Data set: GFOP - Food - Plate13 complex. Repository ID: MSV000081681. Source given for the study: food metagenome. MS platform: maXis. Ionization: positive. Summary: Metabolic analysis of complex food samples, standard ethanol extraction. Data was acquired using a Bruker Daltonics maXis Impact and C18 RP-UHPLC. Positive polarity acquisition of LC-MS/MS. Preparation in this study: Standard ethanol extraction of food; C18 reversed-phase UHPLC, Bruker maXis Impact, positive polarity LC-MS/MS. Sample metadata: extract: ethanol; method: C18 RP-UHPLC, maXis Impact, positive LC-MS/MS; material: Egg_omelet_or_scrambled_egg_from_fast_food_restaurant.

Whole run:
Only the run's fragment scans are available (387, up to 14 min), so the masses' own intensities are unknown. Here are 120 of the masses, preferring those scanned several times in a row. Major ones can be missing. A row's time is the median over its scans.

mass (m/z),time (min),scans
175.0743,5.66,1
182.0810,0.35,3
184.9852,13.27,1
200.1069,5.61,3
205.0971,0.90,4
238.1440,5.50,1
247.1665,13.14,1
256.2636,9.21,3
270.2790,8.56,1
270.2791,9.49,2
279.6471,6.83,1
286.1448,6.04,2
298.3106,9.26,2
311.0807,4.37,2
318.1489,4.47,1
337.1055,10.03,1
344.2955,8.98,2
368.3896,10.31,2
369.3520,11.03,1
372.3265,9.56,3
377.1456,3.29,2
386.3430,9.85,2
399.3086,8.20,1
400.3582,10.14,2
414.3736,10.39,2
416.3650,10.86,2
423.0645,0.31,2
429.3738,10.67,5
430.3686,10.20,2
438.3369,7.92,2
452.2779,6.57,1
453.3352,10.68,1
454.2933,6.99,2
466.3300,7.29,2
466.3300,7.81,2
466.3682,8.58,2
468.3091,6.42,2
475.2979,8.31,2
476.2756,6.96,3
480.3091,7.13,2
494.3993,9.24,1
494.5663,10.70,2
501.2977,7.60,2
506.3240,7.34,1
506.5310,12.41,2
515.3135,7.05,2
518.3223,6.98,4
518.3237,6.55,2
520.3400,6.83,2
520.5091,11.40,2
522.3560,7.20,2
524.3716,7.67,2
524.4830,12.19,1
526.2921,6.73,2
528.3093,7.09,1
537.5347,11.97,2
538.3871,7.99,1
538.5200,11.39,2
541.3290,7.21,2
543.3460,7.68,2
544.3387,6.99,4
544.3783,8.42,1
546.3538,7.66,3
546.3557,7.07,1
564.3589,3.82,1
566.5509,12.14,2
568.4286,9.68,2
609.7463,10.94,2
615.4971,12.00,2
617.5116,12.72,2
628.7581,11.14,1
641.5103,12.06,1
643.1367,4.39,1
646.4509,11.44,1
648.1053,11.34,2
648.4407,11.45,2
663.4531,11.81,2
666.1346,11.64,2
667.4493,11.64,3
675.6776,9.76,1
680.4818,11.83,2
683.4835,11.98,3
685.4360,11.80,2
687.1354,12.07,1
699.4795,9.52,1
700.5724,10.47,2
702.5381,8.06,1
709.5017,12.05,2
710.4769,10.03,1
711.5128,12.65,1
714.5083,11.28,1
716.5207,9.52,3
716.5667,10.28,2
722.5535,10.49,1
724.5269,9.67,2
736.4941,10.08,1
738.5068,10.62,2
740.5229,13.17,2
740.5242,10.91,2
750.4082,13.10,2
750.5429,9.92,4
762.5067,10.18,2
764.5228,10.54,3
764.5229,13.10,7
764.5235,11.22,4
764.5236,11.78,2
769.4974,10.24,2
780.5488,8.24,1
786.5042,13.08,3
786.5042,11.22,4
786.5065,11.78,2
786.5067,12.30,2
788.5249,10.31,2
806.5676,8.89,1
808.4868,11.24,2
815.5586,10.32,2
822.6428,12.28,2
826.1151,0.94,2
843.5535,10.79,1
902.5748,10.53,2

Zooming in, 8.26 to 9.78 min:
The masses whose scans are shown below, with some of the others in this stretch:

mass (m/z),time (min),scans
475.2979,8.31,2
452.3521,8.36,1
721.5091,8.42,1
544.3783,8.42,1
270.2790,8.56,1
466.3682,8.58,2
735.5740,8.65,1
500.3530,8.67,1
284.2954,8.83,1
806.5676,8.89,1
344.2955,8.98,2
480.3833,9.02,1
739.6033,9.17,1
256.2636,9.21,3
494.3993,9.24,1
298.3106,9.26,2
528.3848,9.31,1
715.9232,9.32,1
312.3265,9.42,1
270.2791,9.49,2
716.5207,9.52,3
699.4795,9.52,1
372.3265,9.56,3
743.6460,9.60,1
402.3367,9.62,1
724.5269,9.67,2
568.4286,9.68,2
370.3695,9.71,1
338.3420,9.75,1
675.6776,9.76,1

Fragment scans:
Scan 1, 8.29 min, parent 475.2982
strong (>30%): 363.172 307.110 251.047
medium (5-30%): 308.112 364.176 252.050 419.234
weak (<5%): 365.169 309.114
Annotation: Ion C28H44O4P+, likely [M+H]+ of C28H43O4P; structure open. Confidence 0.90. Likely class: Organic phosphoric acids and derivatives.
Peak formulas, by exact mass:
- 251.047: C12H12O4P+
- 307.110: C16H20O4P+
- 363.172: C20H28O4P+
- 419.234: C24H36O4P+ (C4H8 lost)

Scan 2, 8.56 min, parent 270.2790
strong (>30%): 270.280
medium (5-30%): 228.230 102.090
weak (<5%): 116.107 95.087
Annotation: Ion C17H36NO+, likely [M+H]+ of C17H35NO; structure open.

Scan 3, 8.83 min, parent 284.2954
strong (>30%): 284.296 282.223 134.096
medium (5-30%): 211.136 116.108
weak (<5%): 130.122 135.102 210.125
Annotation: Ion formula probably C18H38NO+.

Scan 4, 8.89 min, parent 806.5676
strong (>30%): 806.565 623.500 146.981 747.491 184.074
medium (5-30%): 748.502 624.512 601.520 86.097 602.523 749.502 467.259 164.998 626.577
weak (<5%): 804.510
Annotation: Ion formula probably C44H82NNaO8P+. Confidence 0.74. Likely class: Glycerophospholipids.
Peak formulas, by exact mass:
- 86.097: C5H12N+
- 146.981: C2H5NaO4P+
- 184.074: C5H15NO4P+
- 601.520: C39H69O4+
- 747.491: C41H73NaO8P+ (C3H9N lost)
- 748.502: C41H74NaO8P+•
- 806.565: C44H82NNaO8P+ precursor

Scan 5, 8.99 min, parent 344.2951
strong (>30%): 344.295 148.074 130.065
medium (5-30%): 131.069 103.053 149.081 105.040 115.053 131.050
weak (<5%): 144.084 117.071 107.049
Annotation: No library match. No formula scored well. Low-mass fragments fit 130.065 C9H8N+, 115.053 C9H7+. Possible markers: 130.065 (indole methylene).

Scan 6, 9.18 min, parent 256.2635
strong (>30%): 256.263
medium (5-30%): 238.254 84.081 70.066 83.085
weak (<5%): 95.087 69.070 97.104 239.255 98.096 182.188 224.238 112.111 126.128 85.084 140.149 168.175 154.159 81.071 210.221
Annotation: The ion is C16H34NO+. This scan alone may not settle the call.

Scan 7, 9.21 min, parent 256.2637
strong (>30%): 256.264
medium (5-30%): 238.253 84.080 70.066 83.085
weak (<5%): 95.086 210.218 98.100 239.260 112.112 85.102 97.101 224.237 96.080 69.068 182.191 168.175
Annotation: The ion is C16H34NO+. Confidence 1.00.
Peak formulas, by exact mass:
- 70.066: C4H8N+
- 83.085: C6H11+
- 84.080: C5H10N+
- 95.086: C7H11+
- 96.080: C6H10N+
- 97.101: C7H13+
- 112.112: C7H14N+
- 168.175: C11H22N+ (C5H12O lost)
- 182.191: C12H24N+ (C4H10O lost)
- 224.237: C15H30N+ (CH4O lost)
- 238.253: C16H32N+ (H2O lost)
- 256.264: C16H34NO+ precursor

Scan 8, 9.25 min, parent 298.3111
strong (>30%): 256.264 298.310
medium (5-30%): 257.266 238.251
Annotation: Tentatively N-ethylheptadecanamide, CCCCCCCCCCCCCCCCC(=O)NCC or a related isomer (C19H39NO, [M+H]+). Confidence 0.50. Likely class: Fatty Acyls. This scan alone may not settle the call.
Peak formulas, by exact mass:
- 256.264: C16H34NO+ (C3H6 lost)
- 298.310: C19H40NO+ precursor

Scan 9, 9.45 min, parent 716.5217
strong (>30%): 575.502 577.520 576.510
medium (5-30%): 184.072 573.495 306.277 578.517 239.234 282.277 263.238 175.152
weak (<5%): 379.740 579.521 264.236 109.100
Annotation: The ion is C39H75NO8P+. Confidence 1.00. Likely class: Glycerophospholipids.
Peak formulas, by exact mass:
- 109.100: C8H13+
- 263.238: C18H31O+
- 575.502: C37H67O4+
- 576.510: C33H71NO4P+
- 577.520: C37H69O4+

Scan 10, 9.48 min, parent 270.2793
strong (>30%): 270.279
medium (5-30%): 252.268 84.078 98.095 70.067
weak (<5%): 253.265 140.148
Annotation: Ion C17H36NO+, likely [M+H]+ of C17H35NO; structure open. This scan alone may not settle the call. Confidence 0.87.
Peak formulas, by exact mass:
- 98.095: C6H12N+
- 252.268: C17H34N+ (H2O lost)
- 270.279: C17H36NO+ precursor

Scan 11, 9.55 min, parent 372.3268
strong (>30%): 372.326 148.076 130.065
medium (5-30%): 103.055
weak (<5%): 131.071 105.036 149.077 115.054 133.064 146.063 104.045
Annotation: Ion C25H42NO+, likely [M+H]+ of C25H41NO; structure open. Confidence 0.82.
Peak formulas, by exact mass:
- 103.055: C8H7+
- 115.054: C9H7+
- 130.065: C9H8N+
- 148.076: C9H10NO+
- 372.326: C25H42NO+ precursor
Structure candidates for C25H41NO [M+H]+, most likely first:
- N-hexadecyl-3-phenylprop-2-enamide, CCCCCCCCCCCCCCCCNC(=O)C=Cc1ccccc1 0.21
- CCCCCCCCCCCCCCCC[N+]([O-])=CC=Cc1ccccc1 (in silico) 0.15
- something else 0.64

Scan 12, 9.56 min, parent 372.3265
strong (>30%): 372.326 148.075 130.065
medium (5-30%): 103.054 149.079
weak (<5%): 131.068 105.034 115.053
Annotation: Ion C25H42NO+, likely [M+H]+ of C25H41NO; structure open. Confidence 0.82.
Peak formulas, by exact mass:
- 103.054: C8H7+
- 105.034: C7H5O+
- 130.065: C9H8N+
- 148.075: C9H10NO+
- 372.326: C25H42NO+ precursor
Structure candidates for C25H41NO [M+H]+, most likely first:
- N-hexadecyl-3-phenylprop-2-enamide, CCCCCCCCCCCCCCCCNC(=O)C=Cc1ccccc1 0.21
- CCCCCCCCCCCCCCCC[N+]([O-])=CC=Cc1ccccc1 (in silico) 0.15
- something else 0.64

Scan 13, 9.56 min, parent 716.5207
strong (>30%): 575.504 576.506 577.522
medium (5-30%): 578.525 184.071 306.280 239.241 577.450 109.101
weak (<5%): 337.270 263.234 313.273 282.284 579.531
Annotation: Ion formula probably C39H75NO8P+. This scan alone may not settle the call.

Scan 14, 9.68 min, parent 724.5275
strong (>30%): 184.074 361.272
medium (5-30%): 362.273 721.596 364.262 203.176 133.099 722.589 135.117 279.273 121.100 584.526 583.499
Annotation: The ion is C41H75NO7P+. Confidence 0.98. Likely class: Glycerophospholipids. This scan alone may not settle the call.
Peak formulas, by exact mass:
- 121.100: C9H13+
- 135.117: C10H15+
- 184.074: C5H15NO4P+
- 361.272: C23H37O3+

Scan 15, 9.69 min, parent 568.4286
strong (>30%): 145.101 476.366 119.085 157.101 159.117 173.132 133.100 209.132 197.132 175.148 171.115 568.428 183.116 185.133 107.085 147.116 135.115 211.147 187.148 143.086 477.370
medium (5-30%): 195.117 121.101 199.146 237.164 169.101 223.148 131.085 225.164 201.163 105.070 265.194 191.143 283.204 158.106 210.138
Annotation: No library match. Formula candidates: C36H59NO2P+ 0.08. Low-mass fragments fit 173.132 C13H17+, 169.101 C13H13+, 159.117 C12H15+, 157.101 C12H13+, 147.116 C11H15+, 145.101 C11H13+, 143.086 C11H11+, 133.100 C10H13+, 131.085 C10H11+, 121.101 C9H13+, 119.085 C9H11+, 107.085 C8H11+, 105.070 C8H9+.

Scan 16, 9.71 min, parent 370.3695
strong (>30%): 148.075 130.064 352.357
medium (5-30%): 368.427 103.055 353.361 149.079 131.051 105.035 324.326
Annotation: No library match. Formula candidates: C23H48NO2+ 0.82. If right, neutral C23H47NO2, [M+H]+. If C23H48NO2+: assigned ions: 352.357 C23H46NO+, 324.326 C21H42NO+.

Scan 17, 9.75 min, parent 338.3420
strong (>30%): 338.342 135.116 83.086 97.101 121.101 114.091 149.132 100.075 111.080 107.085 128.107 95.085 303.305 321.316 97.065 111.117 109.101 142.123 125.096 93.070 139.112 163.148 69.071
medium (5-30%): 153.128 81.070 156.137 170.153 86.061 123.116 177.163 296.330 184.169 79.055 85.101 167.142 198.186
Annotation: The ion is C22H44NO+. Confidence 1.00. Likely class: Fatty Acyls.
Peak formulas, by exact mass:
- 79.055: C6H7+
- 81.070: C6H9+
- 83.086: C6H11+
- 85.101: C6H13+
- 86.061: C4H8NO+
- 93.070: C7H9+
- 95.085: C7H11+
- 97.065: C6H9O+
- 97.101: C7H13+
- 100.075: C5H10NO+
- 107.085: C8H11+
- 109.101: C8H13+
- 111.080: C7H11O+
- 111.117: C8H15+
- 114.091: C6H12NO+
- 121.101: C9H13+
- 123.116: C9H15+
- 125.096: C8H13O+
- 128.107: C7H14NO+
- 135.116: C10H15+
- 139.112: C9H15O+
- 142.123: C8H16NO+
- 149.132: C11H17+
- 153.128: C10H17O+
- 156.137: C9H18NO+
- 163.148: C12H19+
- 170.153: C10H20NO+
- 177.163: C13H21+
- 184.169: C11H22NO+
- 198.186: C12H24NO+
- 296.330: C20H42N+ (C2H2O lost)
- 303.305: C22H39+ (H2O + NH3 lost)
- 321.316: C22H41O+ (NH3 lost)
- 338.342: C22H44NO+ precursor

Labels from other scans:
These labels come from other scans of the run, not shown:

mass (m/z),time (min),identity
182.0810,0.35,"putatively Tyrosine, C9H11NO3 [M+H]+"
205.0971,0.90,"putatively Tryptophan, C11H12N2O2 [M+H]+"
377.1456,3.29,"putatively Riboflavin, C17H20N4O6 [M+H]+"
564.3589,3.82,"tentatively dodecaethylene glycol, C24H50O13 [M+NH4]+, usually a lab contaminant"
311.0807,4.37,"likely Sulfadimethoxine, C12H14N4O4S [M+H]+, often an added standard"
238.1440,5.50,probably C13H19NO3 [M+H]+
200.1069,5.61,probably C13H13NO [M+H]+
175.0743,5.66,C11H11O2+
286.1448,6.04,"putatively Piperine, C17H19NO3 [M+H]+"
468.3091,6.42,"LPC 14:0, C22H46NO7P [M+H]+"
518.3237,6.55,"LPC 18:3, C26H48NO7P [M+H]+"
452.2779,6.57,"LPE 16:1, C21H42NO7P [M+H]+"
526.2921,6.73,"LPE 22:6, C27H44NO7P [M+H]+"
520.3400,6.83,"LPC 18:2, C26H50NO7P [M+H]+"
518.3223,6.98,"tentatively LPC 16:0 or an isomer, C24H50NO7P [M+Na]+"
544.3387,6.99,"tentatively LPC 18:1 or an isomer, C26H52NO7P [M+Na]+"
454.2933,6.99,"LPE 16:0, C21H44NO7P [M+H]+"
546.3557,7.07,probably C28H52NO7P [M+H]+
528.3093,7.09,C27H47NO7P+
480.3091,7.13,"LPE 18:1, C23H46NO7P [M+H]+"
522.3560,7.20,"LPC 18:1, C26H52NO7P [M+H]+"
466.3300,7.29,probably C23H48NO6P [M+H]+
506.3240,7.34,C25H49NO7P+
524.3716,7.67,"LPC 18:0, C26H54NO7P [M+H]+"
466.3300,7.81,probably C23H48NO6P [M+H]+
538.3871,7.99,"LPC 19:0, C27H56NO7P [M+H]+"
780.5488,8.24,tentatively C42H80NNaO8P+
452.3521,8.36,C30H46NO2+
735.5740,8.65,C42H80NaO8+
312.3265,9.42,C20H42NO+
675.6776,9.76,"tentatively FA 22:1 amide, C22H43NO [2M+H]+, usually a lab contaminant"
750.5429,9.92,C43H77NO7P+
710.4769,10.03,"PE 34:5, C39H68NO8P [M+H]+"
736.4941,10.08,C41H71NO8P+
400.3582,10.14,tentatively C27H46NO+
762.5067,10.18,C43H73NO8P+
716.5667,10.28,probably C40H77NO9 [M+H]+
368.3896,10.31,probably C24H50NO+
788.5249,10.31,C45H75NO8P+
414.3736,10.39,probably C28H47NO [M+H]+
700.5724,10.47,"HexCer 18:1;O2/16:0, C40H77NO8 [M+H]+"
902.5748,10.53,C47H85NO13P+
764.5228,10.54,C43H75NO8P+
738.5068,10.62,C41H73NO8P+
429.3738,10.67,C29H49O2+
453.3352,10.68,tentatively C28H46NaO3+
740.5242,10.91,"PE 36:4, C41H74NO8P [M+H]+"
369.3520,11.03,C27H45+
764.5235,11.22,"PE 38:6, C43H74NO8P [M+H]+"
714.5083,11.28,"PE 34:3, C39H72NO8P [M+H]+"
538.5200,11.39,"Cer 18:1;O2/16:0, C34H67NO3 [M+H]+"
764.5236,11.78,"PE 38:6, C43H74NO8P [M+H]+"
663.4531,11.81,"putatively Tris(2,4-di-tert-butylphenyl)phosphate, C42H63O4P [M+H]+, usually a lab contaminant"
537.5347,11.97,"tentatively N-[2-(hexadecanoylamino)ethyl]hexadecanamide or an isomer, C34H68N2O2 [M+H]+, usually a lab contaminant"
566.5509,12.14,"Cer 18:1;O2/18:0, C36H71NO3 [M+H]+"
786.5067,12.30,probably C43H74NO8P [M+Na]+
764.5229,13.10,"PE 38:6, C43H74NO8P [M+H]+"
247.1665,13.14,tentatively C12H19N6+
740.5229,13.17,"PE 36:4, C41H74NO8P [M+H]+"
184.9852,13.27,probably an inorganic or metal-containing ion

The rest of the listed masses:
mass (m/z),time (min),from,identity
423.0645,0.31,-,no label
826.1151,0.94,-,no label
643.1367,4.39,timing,"probably [2M+Na]+ of the molecule that gives 311.0807 (likely Sulfadimethoxine), often an added standard"
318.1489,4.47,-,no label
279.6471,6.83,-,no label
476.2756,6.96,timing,probably [M+Na]+ of the molecule that gives 454.2933 (LPE 16:0)
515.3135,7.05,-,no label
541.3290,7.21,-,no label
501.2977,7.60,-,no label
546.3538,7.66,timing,probably [M+Na]+ of the molecule that gives 524.3716 (LPC 18:0)
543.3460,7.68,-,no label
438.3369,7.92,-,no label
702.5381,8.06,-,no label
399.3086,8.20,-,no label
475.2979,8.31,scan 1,probably C28H43O4P [M+H]+
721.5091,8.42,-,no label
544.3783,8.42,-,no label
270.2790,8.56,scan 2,probably C17H35NO [M+H]+
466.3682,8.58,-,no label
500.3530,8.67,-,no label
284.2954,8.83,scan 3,tentatively C18H38NO+
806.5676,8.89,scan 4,tentatively C44H82NNaO8P+
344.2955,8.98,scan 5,no label
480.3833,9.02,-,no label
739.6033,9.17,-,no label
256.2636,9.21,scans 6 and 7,probably C16H34NO+
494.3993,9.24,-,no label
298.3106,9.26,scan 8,"tentatively N-ethylheptadecanamide or an isomer, C19H39NO [M+H]+, usually a lab contaminant"
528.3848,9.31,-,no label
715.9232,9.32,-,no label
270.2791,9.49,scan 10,probably C17H35NO [M+H]+
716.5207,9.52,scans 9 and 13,C39H75NO8P+
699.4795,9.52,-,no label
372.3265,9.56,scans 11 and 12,probably C25H41NO [M+H]+
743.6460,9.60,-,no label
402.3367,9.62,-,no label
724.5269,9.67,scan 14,probably C41H75NO7P+
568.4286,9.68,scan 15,no label
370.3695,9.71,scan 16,no label
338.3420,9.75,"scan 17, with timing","probably [M+H]+ of the molecule that gives 675.6776 (tentatively FA 22:1 amide), usually a lab contaminant"
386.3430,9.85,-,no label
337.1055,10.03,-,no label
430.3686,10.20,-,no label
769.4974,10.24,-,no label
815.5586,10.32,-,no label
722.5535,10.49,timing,probably [M+Na]+ of the molecule that gives 700.5724 (HexCer 18:1;O2/16:0)
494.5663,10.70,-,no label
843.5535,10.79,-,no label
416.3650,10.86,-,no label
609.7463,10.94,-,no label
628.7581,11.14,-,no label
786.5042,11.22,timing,probably [M+Na]+ of the molecule that gives 764.5235 (PE 38:6)
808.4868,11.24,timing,probably [M+2Na-H]+ of the molecule that gives 764.5235 (PE 38:6)
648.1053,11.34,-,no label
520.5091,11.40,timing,probably [M+H-H2O]+ of the molecule that gives 538.5200 (Cer 18:1;O2/16:0)
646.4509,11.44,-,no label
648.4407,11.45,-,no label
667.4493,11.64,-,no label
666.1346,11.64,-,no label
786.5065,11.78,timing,probably [M+Na]+ of the molecule that gives 764.5236 (PE 38:6)
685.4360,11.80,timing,"probably [M+Na]+ of the molecule that gives 663.4531 (putatively Tris(2,4-di-tert-butylphenyl)phosphate), usually a lab contaminant"
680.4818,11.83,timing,"probably [M+NH4]+ of the molecule that gives 663.4531 (putatively Tris(2,4-di-tert-butylphenyl)phosphate), usually a lab contaminant"
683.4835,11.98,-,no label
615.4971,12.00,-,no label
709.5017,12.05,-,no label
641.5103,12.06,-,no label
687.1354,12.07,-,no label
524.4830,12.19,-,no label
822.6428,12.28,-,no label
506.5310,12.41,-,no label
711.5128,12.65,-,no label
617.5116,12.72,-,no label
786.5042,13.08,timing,probably [M+Na]+ of the molecule that gives 764.5229 (PE 38:6)
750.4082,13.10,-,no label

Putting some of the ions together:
- At 4.37 min, 2 masses probably come from one molecule, likely Sulfadimethoxine (C12H14N4O4S), often an added standard: 311.0807 [M+H]+ and 643.1367 [2M+Na]+.
- At 6.99 min, 2 masses probably come from one molecule, LPE 16:0 (C21H44NO7P): 454.2933 [M+H]+ and 476.2756 [M+Na]+.
- At 7.67 min, 2 masses probably come from one molecule, LPC 18:0 (C26H54NO7P): 524.3716 [M+H]+ and 546.3538 [M+Na]+.
- At 9.76 min, 2 masses probably come from one molecule, tentatively FA 22:1 amide (C22H43NO), usually a lab contaminant: 675.6776 [2M+H]+ and 338.3420 [M+H]+.
- At 10.47 min, 2 masses probably come from one molecule, HexCer 18:1;O2/16:0 (C40H77NO8): 700.5724 [M+H]+ and 722.5535 [M+Na]+.
- At 11.22 min, 3 masses probably come from one molecule, PE 38:6 (C43H74NO8P): 764.5235 [M+H]+, 786.5042 [M+Na]+ and 808.4868 [M+2Na-H]+.
- At 11.39 min, 2 masses probably come from one molecule, Cer 18:1;O2/16:0 (C34H67NO3): 538.5200 [M+H]+ and 520.5091 [M+H-H2O]+.
- At 11.78 min, 2 masses probably come from one molecule, PE 38:6 (C43H74NO8P): 764.5236 [M+H]+ and 786.5065 [M+Na]+.
- At 11.81 min, 3 masses probably come from one molecule, putatively Tris(2,4-di-tert-butylphenyl)phosphate (C42H63O4P), usually a lab contaminant: 663.4531 [M+H]+, 685.4360 [M+Na]+ and 680.4818 [M+NH4]+.
- At 13.10 min, 2 masses probably come from one molecule, PE 38:6 (C43H74NO8P): 764.5229 [M+H]+ and 786.5042 [M+Na]+.